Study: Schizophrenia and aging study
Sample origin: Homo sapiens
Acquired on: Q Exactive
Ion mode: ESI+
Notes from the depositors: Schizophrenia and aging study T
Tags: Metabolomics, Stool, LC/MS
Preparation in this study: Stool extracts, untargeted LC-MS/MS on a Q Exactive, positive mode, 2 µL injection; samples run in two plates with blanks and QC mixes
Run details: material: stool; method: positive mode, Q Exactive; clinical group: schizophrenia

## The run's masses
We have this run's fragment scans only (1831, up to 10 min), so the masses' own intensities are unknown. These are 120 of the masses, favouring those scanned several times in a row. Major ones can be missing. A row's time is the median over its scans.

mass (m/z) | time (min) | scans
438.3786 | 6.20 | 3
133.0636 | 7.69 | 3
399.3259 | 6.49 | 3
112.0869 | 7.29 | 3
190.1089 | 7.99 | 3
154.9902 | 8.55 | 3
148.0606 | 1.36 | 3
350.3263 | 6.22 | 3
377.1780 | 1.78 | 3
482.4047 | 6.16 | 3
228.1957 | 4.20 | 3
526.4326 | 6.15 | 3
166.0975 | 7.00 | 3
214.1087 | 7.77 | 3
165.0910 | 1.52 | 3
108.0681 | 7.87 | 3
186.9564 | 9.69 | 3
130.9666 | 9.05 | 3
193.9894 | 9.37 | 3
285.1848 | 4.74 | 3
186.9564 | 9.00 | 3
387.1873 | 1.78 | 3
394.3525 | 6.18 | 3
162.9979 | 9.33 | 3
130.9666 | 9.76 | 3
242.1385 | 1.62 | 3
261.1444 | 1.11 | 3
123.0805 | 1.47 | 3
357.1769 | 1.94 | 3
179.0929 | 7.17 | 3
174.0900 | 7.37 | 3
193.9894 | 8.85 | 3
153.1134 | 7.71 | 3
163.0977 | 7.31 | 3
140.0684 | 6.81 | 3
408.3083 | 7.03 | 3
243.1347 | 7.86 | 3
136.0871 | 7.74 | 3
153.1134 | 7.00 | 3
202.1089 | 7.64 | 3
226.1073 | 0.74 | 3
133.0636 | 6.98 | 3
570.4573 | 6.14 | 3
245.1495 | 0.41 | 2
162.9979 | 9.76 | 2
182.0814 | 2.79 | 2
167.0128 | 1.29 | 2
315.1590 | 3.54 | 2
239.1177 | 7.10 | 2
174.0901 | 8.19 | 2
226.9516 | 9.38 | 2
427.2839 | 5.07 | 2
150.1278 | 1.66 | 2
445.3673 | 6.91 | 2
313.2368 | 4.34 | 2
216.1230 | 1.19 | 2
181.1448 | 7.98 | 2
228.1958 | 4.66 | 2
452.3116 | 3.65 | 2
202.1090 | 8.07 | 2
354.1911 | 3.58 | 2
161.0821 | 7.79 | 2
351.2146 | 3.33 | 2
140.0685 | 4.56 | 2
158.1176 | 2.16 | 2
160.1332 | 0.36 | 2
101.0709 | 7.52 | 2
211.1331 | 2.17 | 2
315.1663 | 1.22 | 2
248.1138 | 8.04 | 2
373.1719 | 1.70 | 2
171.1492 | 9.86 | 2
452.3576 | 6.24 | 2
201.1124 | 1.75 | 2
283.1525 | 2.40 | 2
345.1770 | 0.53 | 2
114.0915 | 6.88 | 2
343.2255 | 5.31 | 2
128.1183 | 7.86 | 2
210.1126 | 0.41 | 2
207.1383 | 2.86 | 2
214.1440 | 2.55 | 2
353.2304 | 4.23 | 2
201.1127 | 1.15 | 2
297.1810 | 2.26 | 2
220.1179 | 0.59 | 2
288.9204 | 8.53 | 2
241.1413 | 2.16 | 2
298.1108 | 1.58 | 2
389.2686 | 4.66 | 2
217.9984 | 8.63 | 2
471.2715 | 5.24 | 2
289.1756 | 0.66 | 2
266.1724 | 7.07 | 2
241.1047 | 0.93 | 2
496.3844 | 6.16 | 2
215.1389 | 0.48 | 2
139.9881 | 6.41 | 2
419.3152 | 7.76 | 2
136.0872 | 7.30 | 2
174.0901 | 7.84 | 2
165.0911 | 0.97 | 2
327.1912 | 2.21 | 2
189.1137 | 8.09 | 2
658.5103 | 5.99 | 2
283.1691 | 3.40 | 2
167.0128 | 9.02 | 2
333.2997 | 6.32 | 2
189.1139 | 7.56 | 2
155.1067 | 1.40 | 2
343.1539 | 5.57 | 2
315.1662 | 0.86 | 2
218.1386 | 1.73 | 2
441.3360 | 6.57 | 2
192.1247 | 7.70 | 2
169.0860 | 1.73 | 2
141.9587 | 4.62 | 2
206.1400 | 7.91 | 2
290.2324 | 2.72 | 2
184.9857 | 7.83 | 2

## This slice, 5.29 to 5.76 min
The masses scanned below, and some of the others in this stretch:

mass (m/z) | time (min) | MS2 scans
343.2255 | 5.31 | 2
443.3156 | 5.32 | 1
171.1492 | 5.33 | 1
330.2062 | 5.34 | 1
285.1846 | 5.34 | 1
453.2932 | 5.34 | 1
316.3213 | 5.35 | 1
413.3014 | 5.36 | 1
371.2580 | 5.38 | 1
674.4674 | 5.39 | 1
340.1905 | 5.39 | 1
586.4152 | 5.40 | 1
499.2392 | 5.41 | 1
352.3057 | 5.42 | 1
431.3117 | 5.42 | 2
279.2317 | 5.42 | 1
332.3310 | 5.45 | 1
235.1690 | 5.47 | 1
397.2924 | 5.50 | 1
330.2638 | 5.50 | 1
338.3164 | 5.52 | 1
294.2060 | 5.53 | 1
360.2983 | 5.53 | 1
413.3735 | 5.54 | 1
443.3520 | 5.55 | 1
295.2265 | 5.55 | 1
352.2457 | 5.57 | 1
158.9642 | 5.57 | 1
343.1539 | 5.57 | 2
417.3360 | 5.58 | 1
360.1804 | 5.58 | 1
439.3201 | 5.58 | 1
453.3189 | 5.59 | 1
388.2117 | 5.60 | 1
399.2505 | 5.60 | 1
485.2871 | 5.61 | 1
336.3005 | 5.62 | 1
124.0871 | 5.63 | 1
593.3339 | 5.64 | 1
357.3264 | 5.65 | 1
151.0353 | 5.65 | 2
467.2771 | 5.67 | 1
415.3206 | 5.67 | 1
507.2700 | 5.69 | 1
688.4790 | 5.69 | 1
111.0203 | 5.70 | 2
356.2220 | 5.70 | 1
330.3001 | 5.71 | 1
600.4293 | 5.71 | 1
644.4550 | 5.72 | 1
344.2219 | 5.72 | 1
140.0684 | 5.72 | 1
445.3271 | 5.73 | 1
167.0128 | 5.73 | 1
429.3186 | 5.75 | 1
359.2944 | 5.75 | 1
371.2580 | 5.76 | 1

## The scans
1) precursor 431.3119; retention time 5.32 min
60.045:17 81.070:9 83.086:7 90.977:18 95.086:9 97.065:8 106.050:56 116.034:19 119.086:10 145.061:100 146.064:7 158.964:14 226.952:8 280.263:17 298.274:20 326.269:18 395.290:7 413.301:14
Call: C22H43N2O6+; most likely C22H42N2O6 as [M+H]+. No structure assigned. Likely class: Carboxylic acids and derivatives.
Peak formulas, by exact mass:
413.301: C22H41N2O5+ (loss of H2O)
395.290: C22H39N2O4+ (loss of 2 H2O)
326.269: C19H36NO3+
298.274: C18H36NO2+
280.263: C18H34NO+
145.061: C5H9N2O3+
119.086: C9H11+
116.034: C4H6NO3+
106.050: C3H8NO3+
97.065: C6H9O+
95.086: C7H11+
83.086: C6H11+
81.070: C6H9+
60.045: C2H6NO+

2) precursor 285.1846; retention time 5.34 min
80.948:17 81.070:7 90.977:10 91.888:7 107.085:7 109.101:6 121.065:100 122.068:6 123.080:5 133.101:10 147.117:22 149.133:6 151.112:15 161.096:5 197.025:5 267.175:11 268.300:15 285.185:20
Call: [M+H]+ of C19H24O2, probably Androsta-1,4-Dien-3,17-Dione, CC12C=CC(=O)C=C1CCC1C2CCC2(C)C(=O)CCC12.
Ranked candidates for C19H24O2 [M+H]+:
Androsta-1,4-Dien-3,17-Dione, CC12C=CC(=O)C=C1CCC1C2CCC2(C)C(=O)CCC12: 70%
CC12CCC3C(CCC4=CC(=O)C=CC43C)C1CC(=O)C2: 10%
other: 20%
Peak formulas, by exact mass:
285.185: C19H25O2+ (precursor)
267.175: C19H23O+ (loss of H2O)
161.096: C11H13O+
151.112: C10H15O+
149.133: C11H17+
147.117: C11H15+
133.101: C10H13+
123.080: C8H11O+
121.065: C8H9O+
109.101: C8H13+
107.085: C8H11+
81.070: C6H9+

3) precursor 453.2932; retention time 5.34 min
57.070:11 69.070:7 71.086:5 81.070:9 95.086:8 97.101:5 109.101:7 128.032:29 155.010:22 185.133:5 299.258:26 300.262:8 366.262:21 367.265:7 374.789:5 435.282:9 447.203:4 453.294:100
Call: Appears at about the same time as scan 1, and together they fit one molecule, C22H42N2O6, as [M+H]+ there and [M+Na]+ here. So this ion is probably C22H42N2NaO6+.
Peak formulas, by exact mass:
453.294: C22H42N2NaO6+ (precursor)
366.262: C19H37NNaO4+ (loss of C3H5NO2)
299.258: C18H35O3+
185.133: C14H17+
128.032: C3H7NNaO3+
109.101: C8H13+
97.101: C7H13+
95.086: C7H11+
81.070: C6H9+
71.086: C5H11+
69.070: C5H9+
57.070: C4H9+

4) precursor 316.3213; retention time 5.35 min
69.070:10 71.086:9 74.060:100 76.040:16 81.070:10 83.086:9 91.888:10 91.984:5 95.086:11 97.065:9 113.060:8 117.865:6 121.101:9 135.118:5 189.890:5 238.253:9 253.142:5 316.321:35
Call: Best ion formula, uncertain: C19H42NO2+. The call may need more than this one scan.
Peak formulas, by exact mass:
316.321: C19H42NO2+ (precursor)
238.253: C16H32N+
135.118: C10H15+
121.101: C9H13+
97.065: C6H9O+
95.086: C7H11+
83.086: C6H11+
81.070: C6H9+
71.086: C5H11+
69.070: C5H9+

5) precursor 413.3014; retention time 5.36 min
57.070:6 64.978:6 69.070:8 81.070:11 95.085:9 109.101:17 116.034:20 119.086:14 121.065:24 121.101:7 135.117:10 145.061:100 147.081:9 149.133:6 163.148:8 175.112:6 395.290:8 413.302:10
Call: Appears at about the same time as scan 1, and together they fit one molecule, C22H42N2O6, as [M+H]+ there and [M+H-H2O]+ here. So this ion is probably C22H41N2O5+.
Peak formulas, by exact mass:
413.302: C22H41N2O5+ (precursor)
395.290: C22H39N2O4+ (loss of H2O)
175.112: C12H15O+
163.148: C12H19+
149.133: C11H17+
147.081: C10H11O+
145.061: C5H9N2O3+
135.117: C10H15+
121.101: C9H13+
121.065: C8H9O+
119.086: C9H11+
116.034: C4H6NO3+
109.101: C8H13+
95.085: C7H11+
81.070: C6H9+
69.070: C5H9+
57.070: C4H9+

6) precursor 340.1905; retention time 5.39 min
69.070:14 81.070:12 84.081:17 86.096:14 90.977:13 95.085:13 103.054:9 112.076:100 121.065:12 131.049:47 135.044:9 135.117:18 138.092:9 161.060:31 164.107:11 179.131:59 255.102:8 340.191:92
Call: Ion formula C21H26NO3+; adduct and structure open.
Peak formulas, by exact mass:
340.191: C21H26NO3+ (precursor)
255.102: C16H15O3+ (loss of C5H11N)
179.131: C11H17NO+•
164.107: C10H14NO+
161.060: C10H9O2+
138.092: C8H12NO+
135.117: C10H15+
135.044: C8H7O2+
131.049: C9H7O+
121.065: C8H9O+
112.076: C6H10NO+
103.054: C8H7+
95.085: C7H11+
86.096: C5H12N+
84.081: C5H10N+
81.070: C6H9+
69.070: C5H9+

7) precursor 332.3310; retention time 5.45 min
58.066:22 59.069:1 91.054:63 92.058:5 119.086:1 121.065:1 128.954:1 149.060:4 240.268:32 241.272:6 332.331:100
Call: Ion formula C23H42N+; adduct and structure open.
Peak formulas, by exact mass:
332.331: C23H42N+ (precursor)
240.268: C16H34N+ (loss of C7H8)
91.054: C7H7+
58.066: C3H8N+

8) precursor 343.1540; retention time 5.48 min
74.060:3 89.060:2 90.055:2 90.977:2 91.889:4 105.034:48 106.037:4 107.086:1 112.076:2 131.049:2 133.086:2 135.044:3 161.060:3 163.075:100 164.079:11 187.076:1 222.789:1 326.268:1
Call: Tentatively Di(propylene glycol) dibenzoate, CC(COCC(C)OC(=O)c1ccccc1)OC(=O)c1ccccc1 (C20H22O5, [M+H]+).
Ranked candidates for C20H22O5 [M+H]+:
Di(propylene glycol) dibenzoate, CC(COCC(C)OC(=O)c1ccccc1)OC(=O)c1ccccc1: 60%
2-(2-benzoyloxypropoxy)propyl benzoate, CC(COC(=O)c1ccccc1)OCC(C)OC(=O)c1ccccc1: 11%
3-(3-benzoyloxypropoxy)propyl benzoate, O=C(OCCCOCCCOC(=O)c1ccccc1)c1ccccc1: 10%
2-(1-benzoyloxypropan-2-yloxy)propyl benzoate, CC(COC(=O)c1ccccc1)OC(C)COC(=O)c1ccccc1: 9%
other: 10%
Peak formulas, by exact mass:
163.075: C10H11O2+
105.034: C7H5O+

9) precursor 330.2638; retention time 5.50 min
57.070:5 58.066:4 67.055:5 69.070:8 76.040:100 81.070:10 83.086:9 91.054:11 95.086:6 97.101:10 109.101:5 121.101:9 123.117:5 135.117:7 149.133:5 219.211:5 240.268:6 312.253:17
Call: [M+H]+ of 3-hydroxyhexadecanoyl glycine (C18H35NO4); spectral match. CCCCCCCCCCCCCC(O)CC(=O)NCC(=O)O Chain isomers are possible.
Peak formulas, by exact mass:
312.253: C18H34NO3+ (loss of H2O)
219.211: C16H27+
149.133: C11H17+
135.117: C10H15+
123.117: C9H15+
121.101: C9H13+
109.101: C8H13+
97.101: C7H13+
95.086: C7H11+
83.086: C6H11+
81.070: C6H9+
76.040: C2H6NO2+
69.070: C5H9+
67.055: C5H7+
57.070: C4H9+

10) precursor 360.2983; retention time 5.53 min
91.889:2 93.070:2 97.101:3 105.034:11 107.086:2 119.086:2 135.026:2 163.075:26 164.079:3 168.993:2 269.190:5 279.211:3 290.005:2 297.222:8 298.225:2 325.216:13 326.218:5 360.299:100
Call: By mass alone: 119.086 C9H11+, 107.086 C8H11+, 97.101 C7H13+, 93.070 C7H9+. No formula scored well. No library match.

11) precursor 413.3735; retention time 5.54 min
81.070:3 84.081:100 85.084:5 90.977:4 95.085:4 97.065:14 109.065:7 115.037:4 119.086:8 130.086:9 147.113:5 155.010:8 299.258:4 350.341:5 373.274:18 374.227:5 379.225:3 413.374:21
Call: C24H49N2O3+; most likely C24H48N2O3 as [M+H]+. No structure assigned. Likely class: Carboxylic acids and derivatives.
Ranked candidates for C24H48N2O3 [M+H]+:
2-amino-6-(octadecanoylamino)hexanoic acid, CCCCCCCCCCCCCCCCCC(=O)NCCCCC(N)C(=O)O: 21%
other: 79%
Peak formulas, by exact mass:
413.374: C24H49N2O3+ (precursor)
350.341: C23H44NO+ (loss of CH5NO2)
299.258: C18H35O3+
147.113: C6H15N2O2+
130.086: C6H12NO2+
119.086: C9H11+
109.065: C7H9O+
97.065: C6H9O+
84.081: C5H10N+

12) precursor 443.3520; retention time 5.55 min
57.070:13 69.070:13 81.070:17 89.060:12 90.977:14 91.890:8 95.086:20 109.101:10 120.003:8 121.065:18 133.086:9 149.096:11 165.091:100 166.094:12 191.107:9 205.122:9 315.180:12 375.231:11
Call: C29H47O3+; most likely C29H46O3 as [M+H]+. No structure assigned.
Ranked candidates for C29H46O3 [M+H]+:
CC(C)=CCCC(C)=CCCC(C)=CCCC(C)(O)CCc1c(C)c(O)c(C)c(C)c1O: 17%
CC(C)=CCCC(C)=CCCC(C)=CCCC(C)(O)CCc1c(C)c(C)c(O)c(O)c1C: 5%
other: 78%
Peak formulas, by exact mass:
205.122: C13H17O2+
191.107: C12H15O2+
165.091: C10H13O2+
149.096: C10H13O+
121.065: C8H9O+
109.101: C8H13+
95.086: C7H11+
81.070: C6H9+
69.070: C5H9+
57.070: C4H9+

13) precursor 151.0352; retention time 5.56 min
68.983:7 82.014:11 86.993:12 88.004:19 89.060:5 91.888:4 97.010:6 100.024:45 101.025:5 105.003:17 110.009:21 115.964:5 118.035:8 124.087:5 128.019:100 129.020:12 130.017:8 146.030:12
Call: Probably not a sample metabolite as such: magnesium adduct ion, MgC5H7N2O2+.

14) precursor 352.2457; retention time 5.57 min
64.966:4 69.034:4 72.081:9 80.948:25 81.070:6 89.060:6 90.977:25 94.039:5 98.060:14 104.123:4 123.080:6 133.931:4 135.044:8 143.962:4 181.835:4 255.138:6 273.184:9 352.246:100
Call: Comes out with scan 9, and together they fit one molecule, C18H35NO4, as [M+H]+ there and [M+Na]+ here. So this ion is probably C18H35NNaO4+.

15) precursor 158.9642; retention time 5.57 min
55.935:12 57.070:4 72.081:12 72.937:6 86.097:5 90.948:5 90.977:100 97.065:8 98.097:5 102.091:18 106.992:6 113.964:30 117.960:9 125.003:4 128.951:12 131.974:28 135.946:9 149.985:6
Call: Reads as salt cluster ion. This scan alone may not settle the call.

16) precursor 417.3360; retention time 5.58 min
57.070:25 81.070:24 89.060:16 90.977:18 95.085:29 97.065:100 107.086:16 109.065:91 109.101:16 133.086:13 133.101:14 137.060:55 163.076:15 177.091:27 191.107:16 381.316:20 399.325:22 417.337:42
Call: C27H45O3+; most likely C27H44O3 as [M+H]+. No structure assigned.
Ranked candidates for C27H44O3 [M+H]+:
CC(CCCC(C)C1CCC2C3CCC4=CC(=O)CCC4(C)C3CCC12C)C(O)O: 21%
7alpha,26-dihydroxycholest-4-en-3-one, CC(CO)CCCC(C)C1CCC2C3C(O)CC4=CC(=O)CCC4(C)C3CCC12C: 5%
CC(CCCC(C)(O)CO)C1CCC2C3CCC4=CC(=O)CCC4(C)C3CCC12C: 5%
7alpha,12alpha-dihydroxycholest-4-en-3-one, CC(C)CCCC(C)C1CCC2C3C(O)CC4=CC(=O)CCC4(C)C3CC(O)C12C: 3%
CC(C(O)CCC(C)(C)O)C1CCC2C3CCC4=CC(=O)CCC4(C)C3CCC12C: 3%
other: 63%
Peak formulas, by exact mass:
417.337: C27H45O3+ (precursor)
399.325: C27H43O2+ (loss of H2O)
381.316: C27H41O+ (loss of 2 H2O)
191.107: C12H15O2+
177.091: C11H13O2+
163.076: C10H11O2+
137.060: C8H9O2+
133.101: C10H13+
109.101: C8H13+
109.065: C7H9O+
107.086: C8H11+
97.065: C6H9O+
95.085: C7H11+
81.070: C6H9+
57.070: C4H9+

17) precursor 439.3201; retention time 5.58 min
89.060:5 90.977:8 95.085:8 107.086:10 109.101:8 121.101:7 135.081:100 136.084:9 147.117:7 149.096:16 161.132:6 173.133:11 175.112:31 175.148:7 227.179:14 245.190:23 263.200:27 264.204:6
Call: Ion formula C29H43O3+; adduct and structure open.
Peak formulas, by exact mass:
263.200: C17H27O2+
245.190: C17H25O+
227.179: C17H23+
175.148: C13H19+
175.112: C12H15O+
173.133: C13H17+
161.132: C12H17+
149.096: C10H13O+
147.117: C11H15+
135.081: C9H11O+
121.101: C9H13+
109.101: C8H13+
107.086: C8H11+
95.085: C7H11+

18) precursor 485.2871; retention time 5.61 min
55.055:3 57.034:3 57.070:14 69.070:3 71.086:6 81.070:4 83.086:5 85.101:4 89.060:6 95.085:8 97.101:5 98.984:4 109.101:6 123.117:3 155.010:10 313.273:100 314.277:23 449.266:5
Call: Tentative: LPG 16:0 (C22H45O9P, [M+H]+). Branching and the place of the chain on the backbone are not determined.
Peak formulas, by exact mass:
449.266: C22H42O7P+ (loss of 2 H2O)
313.273: C19H37O3+
155.010: C3H8O5P+
109.101: C8H13+

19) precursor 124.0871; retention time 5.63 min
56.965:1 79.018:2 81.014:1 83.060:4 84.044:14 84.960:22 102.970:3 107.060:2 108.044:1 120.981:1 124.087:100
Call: Best ion formula, uncertain: C6H10N3+. The call may need more than this one scan.

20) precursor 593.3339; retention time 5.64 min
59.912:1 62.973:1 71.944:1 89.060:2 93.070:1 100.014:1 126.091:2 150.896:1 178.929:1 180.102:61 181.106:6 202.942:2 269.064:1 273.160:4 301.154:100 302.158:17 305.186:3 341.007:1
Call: Ion formula C33H45N4O6+; adduct and structure open.
Peak formulas, by exact mass:
301.154: C17H21N2O3+
273.160: C16H21N2O2+
180.102: C10H14NO2+

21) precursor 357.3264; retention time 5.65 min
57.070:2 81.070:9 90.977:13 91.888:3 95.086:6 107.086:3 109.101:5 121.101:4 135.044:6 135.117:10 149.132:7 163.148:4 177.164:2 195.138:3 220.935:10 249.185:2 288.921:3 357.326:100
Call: Best ion formula, uncertain: C24H41N2+.
Ranked candidates for C24H42N2O [M+H-H2O]+:
CC(CCC(=O)NN)C1CCC2C3CCC4CCCCC4(C)C3CCC12C: 12%
CC(CCC(N)=O)C1CCC2C3CCC4CC(N)CCC4(C)C3CCC12C: 7%
other: 81%
Peak formulas, by exact mass:
357.326: C24H41N2+ (precursor)
177.164: C13H21+
163.148: C12H19+
149.132: C11H17+
135.117: C10H15+
121.101: C9H13+
109.101: C8H13+
107.086: C8H11+
95.086: C7H11+
81.070: C6H9+
57.070: C4H9+

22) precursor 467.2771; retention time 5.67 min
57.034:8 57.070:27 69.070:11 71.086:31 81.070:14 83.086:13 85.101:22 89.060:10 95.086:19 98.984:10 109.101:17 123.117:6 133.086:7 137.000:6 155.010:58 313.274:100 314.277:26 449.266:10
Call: Comes out with scan 18, and together they fit one molecule, C22H45O9P, as [M+H]+ there and [M+H-H2O]+ here. The ion is then C22H44O8P+.
Peak formulas, by exact mass:
449.266: C22H42O7P+ (loss of H2O)
313.274: C19H37O3+
155.010: C3H8O5P+
137.000: C3H6O4P+
133.086: C6H13O3+
123.117: C9H15+
109.101: C8H13+
98.984: H4O4P+
95.086: C7H11+
89.060: C4H9O2+
85.101: C6H13+
83.086: C6H11+
81.070: C6H9+
71.086: C5H11+
69.070: C5H9+
57.070: C4H9+
57.034: C3H5O+

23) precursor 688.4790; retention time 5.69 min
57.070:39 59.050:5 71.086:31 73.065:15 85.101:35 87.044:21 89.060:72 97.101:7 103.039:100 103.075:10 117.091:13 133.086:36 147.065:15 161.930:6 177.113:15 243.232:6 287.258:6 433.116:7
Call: By mass alone: 147.065 C6H11O4+, 133.086 C6H13O3+, 117.091 C6H13O2+, 103.075 C5H11O2+, 103.039 C4H7O3+, 97.101 C7H13+, 89.060 C4H9O2+, 87.044 C4H7O2+, 85.101 C6H13+, 73.065 C4H9O+, 71.086 C5H11+, 57.070 C4H9+. Commonly read as 133.086 (polyethylene glycol unit), 89.060 (polyethylene glycol unit), though other structures fit. Formula candidates: C40H66NO8+, score 0.46. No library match.

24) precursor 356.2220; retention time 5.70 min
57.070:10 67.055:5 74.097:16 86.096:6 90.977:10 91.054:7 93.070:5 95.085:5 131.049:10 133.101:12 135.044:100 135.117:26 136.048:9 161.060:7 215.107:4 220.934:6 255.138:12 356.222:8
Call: Ion formula C22H30NO3+; adduct and structure open. Likely class: Benzodioxoles.
Peak formulas, by exact mass:
356.222: C22H30NO3+ (precursor)
255.138: C17H19O2+
161.060: C10H9O2+
135.117: C10H15+
135.044: C8H7O2+
133.101: C10H13+
131.049: C9H7O+
95.085: C7H11+
93.070: C7H9+
91.054: C7H7+
86.096: C5H12N+
74.097: C4H12N+
67.055: C5H7+
57.070: C4H9+

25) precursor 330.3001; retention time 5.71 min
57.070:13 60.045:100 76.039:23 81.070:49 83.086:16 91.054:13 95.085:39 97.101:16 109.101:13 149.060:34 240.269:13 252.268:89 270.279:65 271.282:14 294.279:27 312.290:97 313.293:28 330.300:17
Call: C19H40NO3+; most likely C19H39NO3 as [M+H]+. No structure assigned.
Peak formulas, by exact mass:
330.300: C19H40NO3+ (precursor)
312.290: C19H38NO2+ (loss of H2O)
294.279: C19H36NO+ (loss of 2 H2O)
270.279: C17H36NO+ (loss of C2H4O2)
252.268: C17H34N+ (loss of C2H6O3)
240.269: C16H34N+ (loss of C3H6O3)
109.101: C8H13+
97.101: C7H13+
95.085: C7H11+
91.054: C7H7+
83.086: C6H11+
81.070: C6H9+
76.039: C2H6NO2+
60.045: C2H6NO+
57.070: C4H9+

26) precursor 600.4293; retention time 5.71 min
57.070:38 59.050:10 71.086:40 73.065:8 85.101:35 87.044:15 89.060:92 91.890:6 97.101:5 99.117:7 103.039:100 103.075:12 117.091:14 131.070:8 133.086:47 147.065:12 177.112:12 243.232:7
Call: C29H62NO11+; most likely C29H58O11 as [M+NH4]+. No structure assigned.
Ranked candidates for C29H58O11 [M+NH4]+:
CCCCCCCCCCCOCCOCCOCCOCCOCCOCCOCCOCCOCC(=O)O (in silico): 19%
other: 81%
Peak formulas, by exact mass:
243.232: C15H31O2+
177.112: C8H17O4+
147.065: C6H11O4+
133.086: C6H13O3+
131.070: C6H11O3+
117.091: C6H13O2+
103.075: C5H11O2+
103.039: C4H7O3+
99.117: C7H15+
97.101: C7H13+
89.060: C4H9O2+
87.044: C4H7O2+
85.101: C6H13+
73.065: C4H9O+
71.086: C5H11+
59.050: C3H7O+
57.070: C4H9+

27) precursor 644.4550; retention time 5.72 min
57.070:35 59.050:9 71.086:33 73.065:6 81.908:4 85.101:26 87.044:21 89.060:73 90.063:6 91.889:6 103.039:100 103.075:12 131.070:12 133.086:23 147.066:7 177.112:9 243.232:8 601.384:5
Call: C31H66NO12+; most likely C31H62O12 as [M+NH4]+. No structure assigned. Likely class: Carboxylic acids and derivatives.
Ranked candidates for C31H62O12 [M+NH4]+:
CCCCCCCCCCCOCCOCCOCCOCCOCCOCCOCCOCCOCCOCC(=O)O: 49%
other: 51%
Peak formulas, by exact mass:
243.232: C15H31O2+
177.112: C8H17O4+
147.066: C6H11O4+
133.086: C6H13O3+
131.070: C6H11O3+
103.075: C5H11O2+
103.039: C4H7O3+
89.060: C4H9O2+
87.044: C4H7O2+
85.101: C6H13+
73.065: C4H9O+
71.086: C5H11+
59.050: C3H7O+
57.070: C4H9+

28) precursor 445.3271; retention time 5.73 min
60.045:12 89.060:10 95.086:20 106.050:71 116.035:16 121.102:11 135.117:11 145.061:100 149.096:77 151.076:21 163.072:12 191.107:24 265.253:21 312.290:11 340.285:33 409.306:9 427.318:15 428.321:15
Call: C23H45N2O6+; most likely C23H44N2O6 as [M+H]+. No structure assigned.
Ranked candidates for C23H44N2O6 [M+H]+:
CCCCCCCCCCCCCCCC(O)CC(=O)NCC(=O)NC(CO)C(=O)O (in silico): 21%
other: 79%
Peak formulas, by exact mass:
427.318: C23H43N2O5+ (loss of H2O)
409.306: C23H41N2O4+ (loss of 2 H2O)
340.285: C20H38NO3+
312.290: C19H38NO2+
265.253: C18H33O+
191.107: C12H15O2+
163.072: C5H11N2O4+
151.076: C9H11O2+
149.096: C10H13O+
145.061: C5H9N2O3+
135.117: C10H15+
121.102: C9H13+
116.035: C4H6NO3+
106.050: C3H8NO3+
95.086: C7H11+
60.045: C2H6NO+

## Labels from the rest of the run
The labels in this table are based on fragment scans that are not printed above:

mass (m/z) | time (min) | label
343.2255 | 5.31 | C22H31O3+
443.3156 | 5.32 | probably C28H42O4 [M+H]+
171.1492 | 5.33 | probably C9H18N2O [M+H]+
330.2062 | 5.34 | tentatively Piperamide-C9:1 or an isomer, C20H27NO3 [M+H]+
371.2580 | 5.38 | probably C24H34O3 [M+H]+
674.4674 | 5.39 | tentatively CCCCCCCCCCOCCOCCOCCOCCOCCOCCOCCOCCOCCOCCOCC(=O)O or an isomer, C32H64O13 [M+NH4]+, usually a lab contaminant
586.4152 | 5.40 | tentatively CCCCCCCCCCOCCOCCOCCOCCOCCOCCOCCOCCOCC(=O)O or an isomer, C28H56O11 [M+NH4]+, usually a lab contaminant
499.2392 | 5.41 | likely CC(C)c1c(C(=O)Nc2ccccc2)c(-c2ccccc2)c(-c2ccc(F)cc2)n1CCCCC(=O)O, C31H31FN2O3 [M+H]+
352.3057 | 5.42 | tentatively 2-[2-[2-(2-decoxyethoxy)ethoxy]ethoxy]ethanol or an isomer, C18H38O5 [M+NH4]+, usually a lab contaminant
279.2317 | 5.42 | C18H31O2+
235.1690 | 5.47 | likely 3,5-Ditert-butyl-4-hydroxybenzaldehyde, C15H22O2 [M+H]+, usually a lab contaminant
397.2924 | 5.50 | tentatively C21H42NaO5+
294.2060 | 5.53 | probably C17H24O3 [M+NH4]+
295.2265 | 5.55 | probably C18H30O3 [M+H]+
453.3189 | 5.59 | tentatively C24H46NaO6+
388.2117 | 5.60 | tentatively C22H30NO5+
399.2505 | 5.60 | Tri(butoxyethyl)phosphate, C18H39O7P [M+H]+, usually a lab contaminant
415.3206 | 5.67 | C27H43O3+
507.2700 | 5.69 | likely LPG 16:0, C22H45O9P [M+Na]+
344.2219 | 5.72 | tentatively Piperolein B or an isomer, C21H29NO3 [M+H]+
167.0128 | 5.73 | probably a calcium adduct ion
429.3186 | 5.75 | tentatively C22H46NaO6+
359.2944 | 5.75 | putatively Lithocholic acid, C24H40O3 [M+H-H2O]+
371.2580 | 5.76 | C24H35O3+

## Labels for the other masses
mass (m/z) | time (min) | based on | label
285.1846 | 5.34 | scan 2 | likely Androsta-1,4-Dien-3,17-Dione, C19H24O2 [M+H]+
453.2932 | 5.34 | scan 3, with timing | probably [M+Na]+ of the molecule that gives 431.3117 (C22H42N2O6)
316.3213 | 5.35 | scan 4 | tentatively C19H42NO2+
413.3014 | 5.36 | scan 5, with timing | probably [M+H-H2O]+ of the molecule that gives 431.3117 (C22H42N2O6)
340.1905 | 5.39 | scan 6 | C21H26NO3+
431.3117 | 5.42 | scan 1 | probably C22H42N2O6 [M+H]+
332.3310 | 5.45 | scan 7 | C23H42N+
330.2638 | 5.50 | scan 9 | putatively 3-hydroxyhexadecanoyl glycine or an isomer, C18H35NO4 [M+H]+
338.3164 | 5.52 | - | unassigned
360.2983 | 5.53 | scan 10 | unassigned
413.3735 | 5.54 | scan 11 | probably C24H48N2O3 [M+H]+
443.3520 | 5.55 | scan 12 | probably C29H46O3 [M+H]+
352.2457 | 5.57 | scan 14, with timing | probably [M+Na]+ of the molecule that gives 330.2638 (putatively 3-hydroxyhexadecanoyl glycine or an isomer)
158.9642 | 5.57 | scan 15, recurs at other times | probably a salt cluster ion (perhaps background, or a peak's tail)
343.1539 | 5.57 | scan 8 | tentatively Di(propylene glycol) dibenzoate, C20H22O5 [M+H]+, usually a lab contaminant
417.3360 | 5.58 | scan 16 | probably C27H44O3 [M+H]+
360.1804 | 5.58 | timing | probably [M+NH4]+ of the molecule that gives 343.1539 (tentatively Di(propylene glycol) dibenzoate), usually a lab contaminant
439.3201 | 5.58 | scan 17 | C29H43O3+
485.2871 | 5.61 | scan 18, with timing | probably [M+H]+ of the molecule that gives 507.2700 (likely LPG 16:0)
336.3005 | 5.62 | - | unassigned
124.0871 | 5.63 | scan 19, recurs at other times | tentatively C6H10N3+ (perhaps background, or a peak's tail)
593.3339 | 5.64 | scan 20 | C33H45N4O6+
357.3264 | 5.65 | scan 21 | tentatively C24H41N2+
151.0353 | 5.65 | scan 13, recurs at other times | probably a magnesium adduct ion (perhaps background, or a peak's tail)
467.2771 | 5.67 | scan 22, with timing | probably [M+H-H2O]+ of the molecule that gives 507.2700 (likely LPG 16:0)
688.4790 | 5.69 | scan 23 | unassigned
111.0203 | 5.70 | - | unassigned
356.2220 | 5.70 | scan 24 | C22H30NO3+
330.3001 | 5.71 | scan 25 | probably C19H39NO3 [M+H]+
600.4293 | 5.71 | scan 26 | probably C29H58O11 [M+NH4]+
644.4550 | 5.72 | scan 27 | probably C31H62O12 [M+NH4]+
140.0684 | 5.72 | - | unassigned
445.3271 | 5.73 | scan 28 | probably C23H44N2O6 [M+H]+

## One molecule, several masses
- At 5.42 min, 3 masses probably come from one molecule, C22H42N2O6: 431.3117 [M+H]+, 453.2932 [M+Na]+ and 413.3014 [M+H-H2O]+.
- At 5.50 min, 2 masses probably come from one molecule, putatively 3-hydroxyhexadecanoyl glycine or an isomer (C18H35NO4): 330.2638 [M+H]+ and 352.2457 [M+Na]+.
- At 5.57 min, 2 masses probably come from one molecule, tentatively Di(propylene glycol) dibenzoate (C20H22O5), usually a lab contaminant: 343.1539 [M+H]+ and 360.1804 [M+NH4]+.
- At 5.69 min, 3 masses probably come from one molecule, likely LPG 16:0 (C22H45O9P): 507.2700 [M+Na]+, 485.2871 [M+H]+ and 467.2771 [M+H-H2O]+.